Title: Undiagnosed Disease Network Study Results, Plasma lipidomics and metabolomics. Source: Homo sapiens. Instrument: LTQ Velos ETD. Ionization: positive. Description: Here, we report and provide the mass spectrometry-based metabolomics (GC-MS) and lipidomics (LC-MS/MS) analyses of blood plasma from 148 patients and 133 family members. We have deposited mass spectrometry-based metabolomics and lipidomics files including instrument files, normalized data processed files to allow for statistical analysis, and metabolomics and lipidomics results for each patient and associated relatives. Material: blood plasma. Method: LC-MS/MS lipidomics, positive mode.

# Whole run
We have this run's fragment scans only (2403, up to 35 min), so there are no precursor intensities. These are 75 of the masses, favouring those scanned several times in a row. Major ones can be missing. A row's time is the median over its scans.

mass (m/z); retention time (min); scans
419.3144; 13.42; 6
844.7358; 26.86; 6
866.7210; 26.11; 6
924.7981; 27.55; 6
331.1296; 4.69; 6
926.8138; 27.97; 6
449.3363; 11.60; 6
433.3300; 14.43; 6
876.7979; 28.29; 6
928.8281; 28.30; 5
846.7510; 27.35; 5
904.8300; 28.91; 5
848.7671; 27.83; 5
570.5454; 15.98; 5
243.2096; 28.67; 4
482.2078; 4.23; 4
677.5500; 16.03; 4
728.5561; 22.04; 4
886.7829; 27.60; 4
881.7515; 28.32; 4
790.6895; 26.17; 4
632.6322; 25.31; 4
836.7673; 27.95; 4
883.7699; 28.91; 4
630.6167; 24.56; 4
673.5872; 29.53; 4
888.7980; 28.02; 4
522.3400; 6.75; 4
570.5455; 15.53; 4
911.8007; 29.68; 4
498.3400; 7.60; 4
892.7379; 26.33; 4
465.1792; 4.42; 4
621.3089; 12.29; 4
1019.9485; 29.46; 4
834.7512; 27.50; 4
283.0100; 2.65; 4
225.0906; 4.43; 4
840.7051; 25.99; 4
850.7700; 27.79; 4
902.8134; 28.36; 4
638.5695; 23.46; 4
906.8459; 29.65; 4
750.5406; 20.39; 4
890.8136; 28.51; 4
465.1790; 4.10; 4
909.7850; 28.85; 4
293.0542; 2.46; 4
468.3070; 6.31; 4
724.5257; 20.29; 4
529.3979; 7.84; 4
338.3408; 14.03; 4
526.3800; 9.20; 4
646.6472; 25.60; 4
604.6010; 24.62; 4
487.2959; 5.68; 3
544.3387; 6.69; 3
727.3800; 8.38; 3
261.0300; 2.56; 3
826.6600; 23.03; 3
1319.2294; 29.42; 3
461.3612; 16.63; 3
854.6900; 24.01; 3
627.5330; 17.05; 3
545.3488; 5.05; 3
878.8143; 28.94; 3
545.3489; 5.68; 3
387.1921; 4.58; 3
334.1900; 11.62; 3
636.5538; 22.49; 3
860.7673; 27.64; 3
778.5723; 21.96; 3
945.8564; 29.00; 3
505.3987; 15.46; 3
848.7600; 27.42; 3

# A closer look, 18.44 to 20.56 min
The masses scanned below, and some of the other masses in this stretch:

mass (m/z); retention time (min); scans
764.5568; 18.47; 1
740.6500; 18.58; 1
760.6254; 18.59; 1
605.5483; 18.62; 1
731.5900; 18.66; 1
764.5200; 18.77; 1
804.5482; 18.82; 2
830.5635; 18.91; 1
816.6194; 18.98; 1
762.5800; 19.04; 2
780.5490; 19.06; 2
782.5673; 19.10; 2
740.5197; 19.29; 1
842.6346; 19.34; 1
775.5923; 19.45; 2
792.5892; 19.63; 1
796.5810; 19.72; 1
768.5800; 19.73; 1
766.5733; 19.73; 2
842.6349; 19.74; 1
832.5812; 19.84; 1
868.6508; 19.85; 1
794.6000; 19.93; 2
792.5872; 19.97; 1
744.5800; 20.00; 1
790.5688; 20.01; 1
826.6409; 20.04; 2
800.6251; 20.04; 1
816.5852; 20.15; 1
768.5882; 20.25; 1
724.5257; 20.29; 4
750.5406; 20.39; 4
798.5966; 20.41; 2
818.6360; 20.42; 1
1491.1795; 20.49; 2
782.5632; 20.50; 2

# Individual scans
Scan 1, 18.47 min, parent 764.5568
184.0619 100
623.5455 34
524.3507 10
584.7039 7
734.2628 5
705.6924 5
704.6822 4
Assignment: Ion formula probably C44H79NO7P+. A better scan would help confirm this.

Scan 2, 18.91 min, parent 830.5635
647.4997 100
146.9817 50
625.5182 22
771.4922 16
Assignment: C46H82NNaO8P+; most likely C46H82NO8P as [M+Na]+. No structure assigned. Estimated probability 0.78. Likely class: Glycerophospholipids.
Peaks:
- 146.9817 C2H5NaO4P+
- 771.4922 C43H73NaO8P+

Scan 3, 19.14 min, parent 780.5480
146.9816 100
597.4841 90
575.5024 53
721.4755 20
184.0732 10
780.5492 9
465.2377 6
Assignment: C42H80NNaO8P+; most likely C42H80NO8P as [M+Na]+. No structure assigned. Estimated probability 0.83. Likely class: Glycerophospholipids.
Peaks:
- 146.9816 C2H5NaO4P+
- 465.2377 C23H39NaO6P+
- 575.5024 C37H67O4+
- 721.4755 C39H71NaO8P+
- 780.5492 C42H80NNaO8P+ precursor

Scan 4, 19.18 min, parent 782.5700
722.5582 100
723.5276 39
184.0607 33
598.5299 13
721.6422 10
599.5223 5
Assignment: Likely the lipid PC 36:4 (C44H80NO8P, [M+H]+). Estimated probability 0.81.
Peaks:
- 184.0607 C8H10NO4+
- 598.5299 C36H73NO3P+
- 723.5276 C42H76O7P+

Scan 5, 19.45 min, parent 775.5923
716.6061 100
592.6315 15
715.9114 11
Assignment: Ion formula probably C42H84N2O8P+. A better scan would help confirm this.

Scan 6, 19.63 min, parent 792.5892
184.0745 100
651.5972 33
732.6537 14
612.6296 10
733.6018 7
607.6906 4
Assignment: Likely the lipid PC O-38:6 (C46H82NO7P, [M+H]+). A better scan would help confirm this. Estimated probability 0.79.

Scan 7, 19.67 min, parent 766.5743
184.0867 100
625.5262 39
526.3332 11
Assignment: Ion formula probably C44H81NO7P+. A better scan would help confirm this.

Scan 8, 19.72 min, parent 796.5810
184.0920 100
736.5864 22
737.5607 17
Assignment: Ion formula probably C45H83NO8P+. A better scan would help confirm this. Much of the strong signal is not assigned to this ion.

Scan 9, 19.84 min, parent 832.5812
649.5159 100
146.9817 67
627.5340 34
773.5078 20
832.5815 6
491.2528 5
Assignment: C46H84NNaO8P+; most likely C46H84NO8P as [M+Na]+. No structure assigned. Estimated probability 0.95. Likely class: Glycerophospholipids.
Peaks:
- 146.9817 C2H5NaO4P+
- 491.2528 C25H41NaO6P+
- 627.5340 C41H71O4+
- 773.5078 C43H75NaO8P+
- 832.5815 C46H84NNaO8P+ precursor

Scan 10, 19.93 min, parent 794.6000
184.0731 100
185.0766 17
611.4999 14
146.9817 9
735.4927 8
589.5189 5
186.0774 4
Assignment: Ion formula probably C46H85NO7P+. Estimated probability 0.63. Likely class: Glycerophospholipids.
Peaks:
- 184.0731 C5H15NO4P+
- 589.5189 C38H69O4+

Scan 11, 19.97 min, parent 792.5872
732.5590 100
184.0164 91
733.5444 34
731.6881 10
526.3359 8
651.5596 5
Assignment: Ion formula probably C46H83NO7P+. A better scan would help confirm this.

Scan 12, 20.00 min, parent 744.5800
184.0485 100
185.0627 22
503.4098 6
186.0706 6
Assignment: Ion formula probably C42H81NO7P+. What was isolated is the M+2 isotope of that ion. Estimated probability 0.59.

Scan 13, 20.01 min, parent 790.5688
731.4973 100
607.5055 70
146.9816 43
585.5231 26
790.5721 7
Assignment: C44H82NNaO7P+; most likely C44H82NO7P as [M+Na]+. No structure assigned. Estimated probability 0.75. Likely class: Glycerophospholipids.
Peaks:
- 146.9816 C2H5NaO4P+
- 731.4973 C41H73NaO7P+
- 790.5721 C44H82NNaO7P+ precursor

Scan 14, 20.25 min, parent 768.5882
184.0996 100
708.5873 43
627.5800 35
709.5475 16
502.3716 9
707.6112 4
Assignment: Ion formula probably C44H83NO7P+.

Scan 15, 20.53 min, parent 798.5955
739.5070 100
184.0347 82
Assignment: Ion formula probably C45H85NO8P+. A better scan would help confirm this. Much of the strong signal is not assigned to this ion.

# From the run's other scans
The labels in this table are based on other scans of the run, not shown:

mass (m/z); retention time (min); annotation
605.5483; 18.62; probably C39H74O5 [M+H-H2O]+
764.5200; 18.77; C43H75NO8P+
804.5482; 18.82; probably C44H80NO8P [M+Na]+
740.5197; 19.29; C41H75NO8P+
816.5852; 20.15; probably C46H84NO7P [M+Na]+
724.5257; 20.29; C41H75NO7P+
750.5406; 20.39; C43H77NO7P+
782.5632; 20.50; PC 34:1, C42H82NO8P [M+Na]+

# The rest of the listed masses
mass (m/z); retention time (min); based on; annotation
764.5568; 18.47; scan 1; tentatively C44H79NO7P+
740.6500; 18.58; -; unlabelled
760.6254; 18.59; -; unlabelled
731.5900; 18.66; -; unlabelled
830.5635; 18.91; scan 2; probably C46H82NO8P [M+Na]+
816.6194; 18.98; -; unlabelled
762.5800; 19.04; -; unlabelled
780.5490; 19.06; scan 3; probably C42H80NO8P [M+Na]+
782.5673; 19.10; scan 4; likely PC 36:4, C44H80NO8P [M+H]+
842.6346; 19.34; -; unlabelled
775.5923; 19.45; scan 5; tentatively C42H84N2O8P+
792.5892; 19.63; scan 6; likely PC O-38:6, C46H82NO7P [M+H]+
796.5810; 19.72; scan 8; tentatively C45H83NO8P+ (the spectrum may be mixed)
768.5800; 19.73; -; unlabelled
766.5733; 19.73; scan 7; tentatively C44H81NO7P+
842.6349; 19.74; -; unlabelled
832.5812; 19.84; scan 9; probably C46H84NO8P [M+Na]+
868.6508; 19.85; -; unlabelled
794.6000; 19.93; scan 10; tentatively C46H85NO7P+
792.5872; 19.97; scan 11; tentatively C46H83NO7P+
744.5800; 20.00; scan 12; perhaps an isotope peak of C42H81NO7P+
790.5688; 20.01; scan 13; probably C44H82NO7P [M+Na]+
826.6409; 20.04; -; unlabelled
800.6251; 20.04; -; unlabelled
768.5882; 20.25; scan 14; tentatively C44H83NO7P+
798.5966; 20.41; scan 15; tentatively C45H85NO8P+ (the spectrum may be mixed)
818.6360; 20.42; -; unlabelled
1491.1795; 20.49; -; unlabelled